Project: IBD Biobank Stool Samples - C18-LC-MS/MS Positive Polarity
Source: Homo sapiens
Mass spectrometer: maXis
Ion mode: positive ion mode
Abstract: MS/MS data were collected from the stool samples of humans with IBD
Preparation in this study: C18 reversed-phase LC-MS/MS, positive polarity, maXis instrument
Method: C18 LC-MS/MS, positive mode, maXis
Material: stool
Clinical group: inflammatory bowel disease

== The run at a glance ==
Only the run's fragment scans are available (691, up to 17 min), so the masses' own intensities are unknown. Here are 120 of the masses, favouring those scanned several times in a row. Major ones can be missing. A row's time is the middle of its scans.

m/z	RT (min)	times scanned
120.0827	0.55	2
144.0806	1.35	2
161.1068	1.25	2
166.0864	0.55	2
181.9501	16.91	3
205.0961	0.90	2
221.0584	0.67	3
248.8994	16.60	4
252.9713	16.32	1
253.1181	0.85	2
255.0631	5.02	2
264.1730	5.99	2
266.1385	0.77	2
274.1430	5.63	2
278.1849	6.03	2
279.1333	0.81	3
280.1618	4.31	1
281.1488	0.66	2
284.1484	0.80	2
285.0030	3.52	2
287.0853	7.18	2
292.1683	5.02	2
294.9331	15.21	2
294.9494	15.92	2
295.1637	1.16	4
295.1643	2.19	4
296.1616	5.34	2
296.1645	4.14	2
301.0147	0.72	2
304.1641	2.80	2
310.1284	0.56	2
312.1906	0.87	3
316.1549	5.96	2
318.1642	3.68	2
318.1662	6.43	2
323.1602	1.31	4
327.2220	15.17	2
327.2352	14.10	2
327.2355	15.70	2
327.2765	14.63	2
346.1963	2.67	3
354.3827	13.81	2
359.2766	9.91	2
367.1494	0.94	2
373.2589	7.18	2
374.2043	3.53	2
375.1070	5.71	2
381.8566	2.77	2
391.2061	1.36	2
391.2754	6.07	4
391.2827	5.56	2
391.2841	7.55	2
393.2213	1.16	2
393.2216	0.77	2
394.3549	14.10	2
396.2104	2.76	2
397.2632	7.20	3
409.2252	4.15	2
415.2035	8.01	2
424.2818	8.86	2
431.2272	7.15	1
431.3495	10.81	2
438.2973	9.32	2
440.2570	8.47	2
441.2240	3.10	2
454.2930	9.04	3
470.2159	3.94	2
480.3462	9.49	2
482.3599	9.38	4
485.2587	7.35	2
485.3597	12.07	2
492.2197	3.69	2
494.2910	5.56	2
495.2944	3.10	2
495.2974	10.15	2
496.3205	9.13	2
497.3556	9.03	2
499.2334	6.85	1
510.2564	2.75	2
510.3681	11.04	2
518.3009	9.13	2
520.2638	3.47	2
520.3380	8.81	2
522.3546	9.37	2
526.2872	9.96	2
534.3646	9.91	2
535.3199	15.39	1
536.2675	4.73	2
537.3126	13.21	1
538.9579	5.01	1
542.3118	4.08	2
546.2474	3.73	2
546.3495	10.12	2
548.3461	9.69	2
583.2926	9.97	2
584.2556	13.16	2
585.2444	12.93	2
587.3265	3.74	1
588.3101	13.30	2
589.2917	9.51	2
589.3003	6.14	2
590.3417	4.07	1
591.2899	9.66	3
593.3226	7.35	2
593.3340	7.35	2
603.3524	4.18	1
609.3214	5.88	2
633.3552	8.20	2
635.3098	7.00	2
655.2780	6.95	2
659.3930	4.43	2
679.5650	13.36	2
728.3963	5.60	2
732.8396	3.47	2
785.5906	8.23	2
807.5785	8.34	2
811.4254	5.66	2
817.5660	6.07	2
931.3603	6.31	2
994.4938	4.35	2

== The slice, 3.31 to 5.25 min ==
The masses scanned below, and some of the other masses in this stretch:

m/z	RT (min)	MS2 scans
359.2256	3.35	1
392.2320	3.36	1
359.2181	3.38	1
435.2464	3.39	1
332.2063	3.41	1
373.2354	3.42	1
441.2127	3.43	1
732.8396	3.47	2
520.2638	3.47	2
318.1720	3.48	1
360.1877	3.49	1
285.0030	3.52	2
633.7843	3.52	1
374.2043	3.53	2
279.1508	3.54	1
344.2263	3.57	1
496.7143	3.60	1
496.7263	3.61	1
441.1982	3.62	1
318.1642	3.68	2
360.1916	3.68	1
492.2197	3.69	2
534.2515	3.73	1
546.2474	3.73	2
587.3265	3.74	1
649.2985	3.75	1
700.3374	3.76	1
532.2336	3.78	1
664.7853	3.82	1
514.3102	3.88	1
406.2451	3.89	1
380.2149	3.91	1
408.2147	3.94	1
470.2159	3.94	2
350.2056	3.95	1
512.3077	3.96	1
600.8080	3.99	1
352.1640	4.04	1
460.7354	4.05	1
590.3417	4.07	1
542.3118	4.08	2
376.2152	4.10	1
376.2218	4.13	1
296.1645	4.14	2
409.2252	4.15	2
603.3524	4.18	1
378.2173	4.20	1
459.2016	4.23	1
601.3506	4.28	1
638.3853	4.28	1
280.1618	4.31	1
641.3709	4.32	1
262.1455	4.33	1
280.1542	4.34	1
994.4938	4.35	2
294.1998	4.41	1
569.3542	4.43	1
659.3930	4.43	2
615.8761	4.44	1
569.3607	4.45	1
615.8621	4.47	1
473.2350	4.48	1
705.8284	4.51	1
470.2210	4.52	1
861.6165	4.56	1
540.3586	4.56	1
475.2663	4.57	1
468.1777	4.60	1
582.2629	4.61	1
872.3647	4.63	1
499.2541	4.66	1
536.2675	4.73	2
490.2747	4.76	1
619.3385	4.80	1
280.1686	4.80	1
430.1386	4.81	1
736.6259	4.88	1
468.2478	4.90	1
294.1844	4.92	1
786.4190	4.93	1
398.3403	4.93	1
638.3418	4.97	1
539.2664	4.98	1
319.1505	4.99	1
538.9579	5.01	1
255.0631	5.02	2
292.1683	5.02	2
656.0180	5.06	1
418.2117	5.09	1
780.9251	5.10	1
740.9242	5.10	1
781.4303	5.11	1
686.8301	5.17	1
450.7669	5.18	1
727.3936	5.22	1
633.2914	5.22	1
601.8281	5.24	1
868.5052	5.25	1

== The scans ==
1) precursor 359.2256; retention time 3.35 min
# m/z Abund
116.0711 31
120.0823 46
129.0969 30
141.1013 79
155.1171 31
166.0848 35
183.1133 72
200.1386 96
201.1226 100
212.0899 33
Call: Tentative composition C16H31N4O5+. This scan alone may not settle the call. Confidence 0.62.
Fragment ions:
116.0711: C5H10NO2+
141.1013: C7H13N2O+
155.1171: C8H15N2O+
166.0848: C9H12NO2+
200.1386: C9H18N3O2+
201.1226: C9H17N2O3+
212.0899: C10H14NO4+

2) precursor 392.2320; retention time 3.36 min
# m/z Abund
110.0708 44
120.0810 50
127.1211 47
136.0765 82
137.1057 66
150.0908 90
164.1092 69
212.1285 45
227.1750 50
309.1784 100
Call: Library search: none. No formula scored well. Low-mass fragments fit 127.1211 C7H15N2+, 120.0810 C8H10N+.

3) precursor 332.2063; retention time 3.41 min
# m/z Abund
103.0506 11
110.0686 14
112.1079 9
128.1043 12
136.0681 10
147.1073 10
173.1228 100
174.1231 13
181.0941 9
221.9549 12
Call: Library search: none. No formula scored well.

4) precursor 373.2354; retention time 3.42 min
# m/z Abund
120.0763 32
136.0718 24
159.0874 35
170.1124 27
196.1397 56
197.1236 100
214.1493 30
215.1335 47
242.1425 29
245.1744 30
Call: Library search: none. No formula scored well.

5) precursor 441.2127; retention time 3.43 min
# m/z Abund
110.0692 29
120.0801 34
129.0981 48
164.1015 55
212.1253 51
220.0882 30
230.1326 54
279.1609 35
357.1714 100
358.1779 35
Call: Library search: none. No formula scored well. Losses from the precursor: C6H10O5 to 279.1609. Low-mass fragments fit 120.0801 C8H10N+.

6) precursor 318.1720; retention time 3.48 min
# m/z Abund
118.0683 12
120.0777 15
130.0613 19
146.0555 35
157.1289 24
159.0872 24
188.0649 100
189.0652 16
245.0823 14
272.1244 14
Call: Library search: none. Formula candidates: C15H28NO4S+ 0.30.

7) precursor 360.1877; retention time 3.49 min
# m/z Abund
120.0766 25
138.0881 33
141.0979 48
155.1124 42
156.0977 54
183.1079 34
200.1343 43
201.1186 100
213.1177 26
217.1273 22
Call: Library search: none. No formula scored well.

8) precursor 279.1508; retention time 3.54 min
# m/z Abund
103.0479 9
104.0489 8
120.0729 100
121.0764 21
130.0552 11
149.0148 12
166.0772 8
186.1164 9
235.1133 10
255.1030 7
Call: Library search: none. No formula scored well. Low-mass fragments fit 104.0489 C7H6N+.

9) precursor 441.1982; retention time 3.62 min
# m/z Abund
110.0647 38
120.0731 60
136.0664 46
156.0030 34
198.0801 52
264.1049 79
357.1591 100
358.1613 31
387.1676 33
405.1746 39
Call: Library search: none. No formula scored well. Losses from the precursor: 2 H2O to 405.1746, 3 H2O to 387.1676.

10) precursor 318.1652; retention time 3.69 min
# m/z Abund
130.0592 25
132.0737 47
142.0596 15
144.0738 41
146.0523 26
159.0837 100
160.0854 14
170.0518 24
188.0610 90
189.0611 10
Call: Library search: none. No formula scored well. Low-mass fragments fit 142.0596 C5H8N3O2+.

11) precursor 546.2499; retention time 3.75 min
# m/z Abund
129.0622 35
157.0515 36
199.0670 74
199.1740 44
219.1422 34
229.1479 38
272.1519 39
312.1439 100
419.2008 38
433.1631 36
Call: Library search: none. No formula scored well.

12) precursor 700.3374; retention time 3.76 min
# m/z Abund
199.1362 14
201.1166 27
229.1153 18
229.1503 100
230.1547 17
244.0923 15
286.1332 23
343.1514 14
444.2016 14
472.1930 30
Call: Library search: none. No formula scored well.

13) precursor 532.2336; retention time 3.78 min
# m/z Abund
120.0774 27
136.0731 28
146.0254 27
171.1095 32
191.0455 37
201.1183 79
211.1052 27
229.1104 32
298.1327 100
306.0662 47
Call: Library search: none. No formula scored well.

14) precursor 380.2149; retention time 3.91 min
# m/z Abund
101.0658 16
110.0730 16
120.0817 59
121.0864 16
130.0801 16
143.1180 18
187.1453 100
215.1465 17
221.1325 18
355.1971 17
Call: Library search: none. No formula scored well. Low-mass fragments fit 143.1180 C7H15N2O+.

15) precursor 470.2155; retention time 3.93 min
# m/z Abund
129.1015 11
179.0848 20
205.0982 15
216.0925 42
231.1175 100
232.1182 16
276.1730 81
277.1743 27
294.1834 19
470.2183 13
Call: Ion C26H32NO7+, likely [M+H]+ of C26H31NO7; structure open.

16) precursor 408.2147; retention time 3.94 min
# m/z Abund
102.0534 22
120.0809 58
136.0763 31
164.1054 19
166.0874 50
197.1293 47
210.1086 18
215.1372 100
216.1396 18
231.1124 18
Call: Tentative composition C20H30N3O6+. This scan alone may not settle the call.

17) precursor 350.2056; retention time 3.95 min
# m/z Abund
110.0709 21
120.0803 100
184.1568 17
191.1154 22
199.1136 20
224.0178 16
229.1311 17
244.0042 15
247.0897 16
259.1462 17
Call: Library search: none. No formula scored well. Low-mass fragments fit 120.0803 C8H10N+.

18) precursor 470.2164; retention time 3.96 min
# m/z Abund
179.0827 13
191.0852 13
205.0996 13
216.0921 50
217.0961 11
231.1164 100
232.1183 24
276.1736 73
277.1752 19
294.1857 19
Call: Ion C26H32NO7+, likely [M+H]+ of C26H31NO7; structure open. Confidence 0.89.
Candidates for C26H31NO7 [M+H]+, with the chance of each:
0.18 CN(C)CCC=C1c2ccccc2CC(OC2OC(C(=O)O)C(O)C(O)C2O)c2ccccc21 (in silico)
0.09 C[N+](C)(CCC=C1c2ccccc2CC(O)c2ccccc21)C1OC(C(=O)[O-])C(O)C(O)C1O
0.73 other
Fragment ions:
191.0852: C15H11+
205.0996: C16H13+
216.0921: C17H12+•
231.1164: C18H15+
276.1736: C20H22N+
294.1857: C20H24NO+

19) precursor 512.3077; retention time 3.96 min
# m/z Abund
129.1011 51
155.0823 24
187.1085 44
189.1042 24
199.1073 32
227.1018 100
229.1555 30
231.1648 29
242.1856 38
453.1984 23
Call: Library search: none. No formula scored well.

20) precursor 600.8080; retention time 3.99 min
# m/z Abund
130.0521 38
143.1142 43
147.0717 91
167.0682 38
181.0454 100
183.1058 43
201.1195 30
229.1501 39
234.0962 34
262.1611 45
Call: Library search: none. No formula scored well.

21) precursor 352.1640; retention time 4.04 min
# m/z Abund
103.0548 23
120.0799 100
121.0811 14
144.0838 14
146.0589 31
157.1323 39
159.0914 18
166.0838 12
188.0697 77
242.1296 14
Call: [M+H]+ of C20H21N3O3; probably H-phe-trp-oh, NC(Cc1ccccc1)C(=O)NC(Cc1c[nH]c2ccccc12)C(=O)O or a near isomer. Confidence 0.84. Likely class: Carboxylic acids and derivatives.
Fragment ions:
103.0548: C8H7+
120.0799: C8H10N+
146.0589: C9H8NO+
159.0914: C10H11N2+
188.0697: C11H10NO2+
242.1296: C16H18O2+•

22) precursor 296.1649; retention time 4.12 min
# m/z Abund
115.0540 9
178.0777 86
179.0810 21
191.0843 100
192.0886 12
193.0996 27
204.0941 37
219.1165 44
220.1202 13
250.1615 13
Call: Ion formula C19H22NO2+; adduct and structure open. Confidence 0.99.
Fragment ions:
115.0540: C9H7+
178.0777: C14H10+•
191.0843: C15H11+
193.0996: C15H13+
219.1165: C17H15+ loss of C2H7NO2

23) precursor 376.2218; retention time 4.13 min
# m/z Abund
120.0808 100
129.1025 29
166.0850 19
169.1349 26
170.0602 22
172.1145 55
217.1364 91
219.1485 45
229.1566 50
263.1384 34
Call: Ion C20H30N3O4+, likely [M+H]+ of C20H29N3O4; structure open. Confidence 0.79.
Candidates for C20H29N3O4 [M+H]+, with the chance of each:
0.23 Phe-Pro-Ile, CCC(C)C(NC(=O)C1CCCN1C(=O)C(N)Cc1ccccc1)C(=O)O
0.09 Leu-Pro-Phe, CC(C)CC(N)C(=O)N1CCCC1C(=O)NC(Cc1ccccc1)C(=O)O
0.68 other
Fragment ions:
120.0808: C8H10N+
129.1025: C6H13N2O+
166.0850: C9H12NO2+
170.0602: C11H8NO+
219.1485: C13H19N2O+
229.1566: C16H21O+
263.1384: C14H19N2O3+

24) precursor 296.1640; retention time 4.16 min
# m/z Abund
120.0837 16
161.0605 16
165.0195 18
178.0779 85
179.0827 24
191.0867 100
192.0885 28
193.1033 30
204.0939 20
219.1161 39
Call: Ion formula C19H22NO2+; adduct and structure open.

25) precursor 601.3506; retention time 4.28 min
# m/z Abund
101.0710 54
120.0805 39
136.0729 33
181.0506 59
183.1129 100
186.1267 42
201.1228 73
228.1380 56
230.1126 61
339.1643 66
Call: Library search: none. No formula scored well. Low-mass fragments fit 120.0805 C8H10N+, 101.0710 C4H9N2O+.

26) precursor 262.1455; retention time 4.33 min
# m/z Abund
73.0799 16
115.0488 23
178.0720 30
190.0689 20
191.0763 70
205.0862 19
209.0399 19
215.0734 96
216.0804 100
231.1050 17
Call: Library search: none. No formula scored well.

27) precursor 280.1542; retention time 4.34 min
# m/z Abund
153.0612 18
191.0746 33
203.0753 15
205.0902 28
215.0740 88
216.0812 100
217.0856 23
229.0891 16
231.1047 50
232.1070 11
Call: Tentative composition C15H22NO4+. Some main peaks are unassigned, so the spectrum may be mixed.

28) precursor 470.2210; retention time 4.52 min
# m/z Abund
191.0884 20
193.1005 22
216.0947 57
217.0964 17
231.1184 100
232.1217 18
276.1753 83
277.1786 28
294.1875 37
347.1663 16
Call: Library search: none. No formula scored well. Losses from the precursor: C6H8O6 to 294.1875.

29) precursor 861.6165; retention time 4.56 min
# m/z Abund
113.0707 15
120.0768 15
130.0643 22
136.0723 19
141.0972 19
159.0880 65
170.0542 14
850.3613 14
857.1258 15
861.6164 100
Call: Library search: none. No formula scored well. Low-mass fragments fit 170.0542 C6H8N3O3+, 130.0643 C9H8N+, 113.0707 C5H9N2O+.

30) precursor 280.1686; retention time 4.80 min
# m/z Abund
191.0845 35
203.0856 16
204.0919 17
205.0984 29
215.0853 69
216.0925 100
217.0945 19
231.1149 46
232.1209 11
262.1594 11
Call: Likely E-10-Hydroxynortriptyline, CNCCC=C1c2ccccc2CC(O)c2ccccc21 (C19H21NO, [M+H]+). Confidence 0.82. Likely class: Dibenzocycloheptenes.
Candidates for C19H21NO [M+H]+, with the chance of each:
0.82 E-10-Hydroxynortriptyline, CNCCC=C1c2ccccc2CC(O)c2ccccc21
0.18 other
Fragment ions:
191.0845: C15H11+ loss of C4H11NO
203.0856: C16H11+
204.0919: C16H12+•
216.0925: C17H12+•
231.1149: C18H15+
262.1594: C19H20N+ loss of H2O

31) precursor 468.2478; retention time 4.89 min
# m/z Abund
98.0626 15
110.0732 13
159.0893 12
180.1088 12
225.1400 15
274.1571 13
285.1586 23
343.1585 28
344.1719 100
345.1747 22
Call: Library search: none. No formula scored well.

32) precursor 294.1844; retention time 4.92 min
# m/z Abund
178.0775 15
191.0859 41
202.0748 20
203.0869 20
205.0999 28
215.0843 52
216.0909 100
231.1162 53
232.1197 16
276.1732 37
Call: [M+H]+ of C20H23NO; a weak lead is E-10-Hydroxyamitriptyline, CN(C)CCC=C1c2ccccc2CC(O)c2ccccc21 or something close to it. Confidence 0.51. Likely class: Dibenzocycloheptenes.
Candidates for C20H23NO [M+H]+, with the chance of each:
0.28 E-10-Hydroxyamitriptyline, CN(C)CCC=C1c2ccccc2CC(O)c2ccccc21
0.09 CN(C)CCCC1(O)C=c2ccccc2=Cc2ccccc21
0.05 CN(C)CCCC1(O)c2ccccc2C=Cc2ccccc21
0.58 other
Fragment ions:
178.0775: C14H10+•
191.0859: C15H11+
205.0999: C16H13+ loss of C4H11NO
216.0909: C17H12+•
231.1162: C18H15+
276.1732: C20H22N+ loss of H2O

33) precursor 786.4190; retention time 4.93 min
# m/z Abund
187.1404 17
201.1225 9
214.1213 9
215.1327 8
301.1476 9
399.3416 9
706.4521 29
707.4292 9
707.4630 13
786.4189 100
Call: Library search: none. No formula scored well.

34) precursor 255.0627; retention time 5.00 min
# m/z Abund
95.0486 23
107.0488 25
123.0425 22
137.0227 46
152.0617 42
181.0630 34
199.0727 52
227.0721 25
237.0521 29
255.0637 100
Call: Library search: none. Formula candidates: C13H12NaO4+ 0.10. Losses from the precursor: H2O to 237.0521, C2H2O3 to 181.0630.

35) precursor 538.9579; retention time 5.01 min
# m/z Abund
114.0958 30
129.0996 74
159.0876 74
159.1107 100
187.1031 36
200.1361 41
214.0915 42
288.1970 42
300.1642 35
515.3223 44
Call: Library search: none. No formula scored well.

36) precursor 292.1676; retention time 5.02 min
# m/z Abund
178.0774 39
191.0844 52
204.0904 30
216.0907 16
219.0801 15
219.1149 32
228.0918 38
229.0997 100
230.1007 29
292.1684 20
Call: Ion formula C20H22NO+; adduct and structure open. Confidence 0.95.
Fragment ions:
178.0774: C14H10+•
191.0844: C15H11+
216.0907: C17H12+•
219.0801: C16H11O+ loss of C4H11N
219.1149: C17H15+ loss of C3H7NO
228.0918: C18H12+•
229.0997: C18H13+
292.1684: precursor

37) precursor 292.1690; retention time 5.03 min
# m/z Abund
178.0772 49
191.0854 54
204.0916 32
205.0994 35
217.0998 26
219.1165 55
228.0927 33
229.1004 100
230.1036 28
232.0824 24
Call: Ion formula C20H22NO+; adduct and structure open. Confidence 0.95.
Fragment ions:
178.0772: C14H10+•
191.0854: C15H11+
204.0916: C16H12+•
205.0994: C16H13+ loss of C4H9NO
217.0998: C17H13+ loss of C3H9NO
219.1165: C17H15+ loss of C3H7NO
228.0927: C18H12+•
229.1004: C18H13+

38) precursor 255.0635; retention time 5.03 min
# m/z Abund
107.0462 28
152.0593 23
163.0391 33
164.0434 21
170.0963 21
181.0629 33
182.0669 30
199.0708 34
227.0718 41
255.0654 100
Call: Tentative composition C15H11O4+. Some main peaks are unassigned, so the spectrum may be mixed.

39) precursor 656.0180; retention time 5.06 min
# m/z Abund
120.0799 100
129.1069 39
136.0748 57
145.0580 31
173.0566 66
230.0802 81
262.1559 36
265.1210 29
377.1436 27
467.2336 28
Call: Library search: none. No formula scored well. Low-mass fragments fit 120.0799 C8H10N+.

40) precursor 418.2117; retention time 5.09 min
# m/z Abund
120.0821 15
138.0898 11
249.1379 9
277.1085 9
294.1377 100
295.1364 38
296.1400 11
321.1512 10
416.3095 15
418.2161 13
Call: Tentative composition C25H28N3O3+. Confidence 0.57.
Fragment ions:
138.0898: C8H12NO+
249.1379: C17H17N2+
294.1377: C23H18+•

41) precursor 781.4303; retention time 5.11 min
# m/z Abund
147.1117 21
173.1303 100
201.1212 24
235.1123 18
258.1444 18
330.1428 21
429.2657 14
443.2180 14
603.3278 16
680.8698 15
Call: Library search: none. No formula scored well. Low-mass fragments fit 147.1117 C6H15N2O2+.

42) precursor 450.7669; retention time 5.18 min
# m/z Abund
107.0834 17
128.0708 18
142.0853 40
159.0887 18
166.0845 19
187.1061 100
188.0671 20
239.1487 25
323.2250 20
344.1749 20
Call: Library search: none. No formula scored well. Low-mass fragments fit 128.0708 C6H10NO2+.

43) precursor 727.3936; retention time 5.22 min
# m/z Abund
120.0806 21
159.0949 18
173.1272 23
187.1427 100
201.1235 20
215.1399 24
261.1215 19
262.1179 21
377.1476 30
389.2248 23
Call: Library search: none. No formula scored well. Low-mass fragments fit 120.0806 C8H10N+.

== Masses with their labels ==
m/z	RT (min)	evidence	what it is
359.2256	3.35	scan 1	tentatively C16H31N4O5+
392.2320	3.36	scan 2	unlabelled
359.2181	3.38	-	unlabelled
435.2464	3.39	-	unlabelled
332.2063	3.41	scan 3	unlabelled
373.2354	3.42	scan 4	unlabelled
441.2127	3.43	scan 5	unlabelled
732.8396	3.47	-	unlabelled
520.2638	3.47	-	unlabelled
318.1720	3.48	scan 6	unlabelled
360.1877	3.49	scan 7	unlabelled
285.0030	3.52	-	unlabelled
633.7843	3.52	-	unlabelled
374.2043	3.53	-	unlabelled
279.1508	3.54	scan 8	unlabelled
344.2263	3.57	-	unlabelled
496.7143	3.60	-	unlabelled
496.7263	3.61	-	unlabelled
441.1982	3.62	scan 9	unlabelled
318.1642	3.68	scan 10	unlabelled
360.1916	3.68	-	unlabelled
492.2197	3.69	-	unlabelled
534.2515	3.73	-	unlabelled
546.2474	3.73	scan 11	unlabelled
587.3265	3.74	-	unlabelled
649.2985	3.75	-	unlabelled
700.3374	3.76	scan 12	unlabelled
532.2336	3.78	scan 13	unlabelled
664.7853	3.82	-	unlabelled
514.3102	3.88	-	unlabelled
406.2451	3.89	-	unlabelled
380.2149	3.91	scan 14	unlabelled
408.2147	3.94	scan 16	tentatively C20H30N3O6+
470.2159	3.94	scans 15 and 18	probably C26H31NO7 [M+H]+
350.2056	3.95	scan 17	unlabelled
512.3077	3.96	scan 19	unlabelled
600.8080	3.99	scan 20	unlabelled
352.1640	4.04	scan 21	likely H-phe-trp-oh or an isomer, C20H21N3O3 [M+H]+
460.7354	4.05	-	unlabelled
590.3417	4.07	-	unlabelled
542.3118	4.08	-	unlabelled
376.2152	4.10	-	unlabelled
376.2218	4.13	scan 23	probably C20H29N3O4 [M+H]+
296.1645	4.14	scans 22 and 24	C19H22NO2+
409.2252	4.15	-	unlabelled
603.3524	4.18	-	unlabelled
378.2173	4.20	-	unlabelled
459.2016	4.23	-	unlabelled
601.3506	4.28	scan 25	unlabelled
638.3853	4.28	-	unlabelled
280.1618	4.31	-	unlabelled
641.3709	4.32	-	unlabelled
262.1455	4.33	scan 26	unlabelled
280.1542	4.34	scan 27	tentatively C15H22NO4+ (the spectrum may be mixed)
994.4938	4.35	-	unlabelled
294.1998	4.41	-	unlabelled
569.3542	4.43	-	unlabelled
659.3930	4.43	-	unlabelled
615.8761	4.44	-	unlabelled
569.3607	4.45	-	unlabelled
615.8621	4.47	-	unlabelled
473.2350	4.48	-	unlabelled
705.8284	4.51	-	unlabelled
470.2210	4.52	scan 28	unlabelled
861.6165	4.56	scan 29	unlabelled
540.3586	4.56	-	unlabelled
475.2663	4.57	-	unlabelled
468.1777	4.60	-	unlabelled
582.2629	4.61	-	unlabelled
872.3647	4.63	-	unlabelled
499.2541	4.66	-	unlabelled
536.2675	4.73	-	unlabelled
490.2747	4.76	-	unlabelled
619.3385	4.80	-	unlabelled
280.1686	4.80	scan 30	likely E-10-Hydroxynortriptyline, C19H21NO [M+H]+
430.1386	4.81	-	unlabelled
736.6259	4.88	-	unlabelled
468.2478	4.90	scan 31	unlabelled
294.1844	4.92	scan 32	tentatively E-10-Hydroxyamitriptyline or an isomer, C20H23NO [M+H]+
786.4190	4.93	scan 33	unlabelled
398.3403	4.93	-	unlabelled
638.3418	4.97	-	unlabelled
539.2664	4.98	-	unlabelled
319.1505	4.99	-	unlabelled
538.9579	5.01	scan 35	unlabelled
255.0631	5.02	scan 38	tentatively C15H11O4+ (the spectrum may be mixed)
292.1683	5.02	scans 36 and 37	C20H22NO+
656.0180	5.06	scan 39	unlabelled
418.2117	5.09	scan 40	tentatively C25H28N3O3+
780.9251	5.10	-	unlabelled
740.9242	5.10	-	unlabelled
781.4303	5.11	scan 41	unlabelled
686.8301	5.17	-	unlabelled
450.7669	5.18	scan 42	unlabelled
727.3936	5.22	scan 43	unlabelled
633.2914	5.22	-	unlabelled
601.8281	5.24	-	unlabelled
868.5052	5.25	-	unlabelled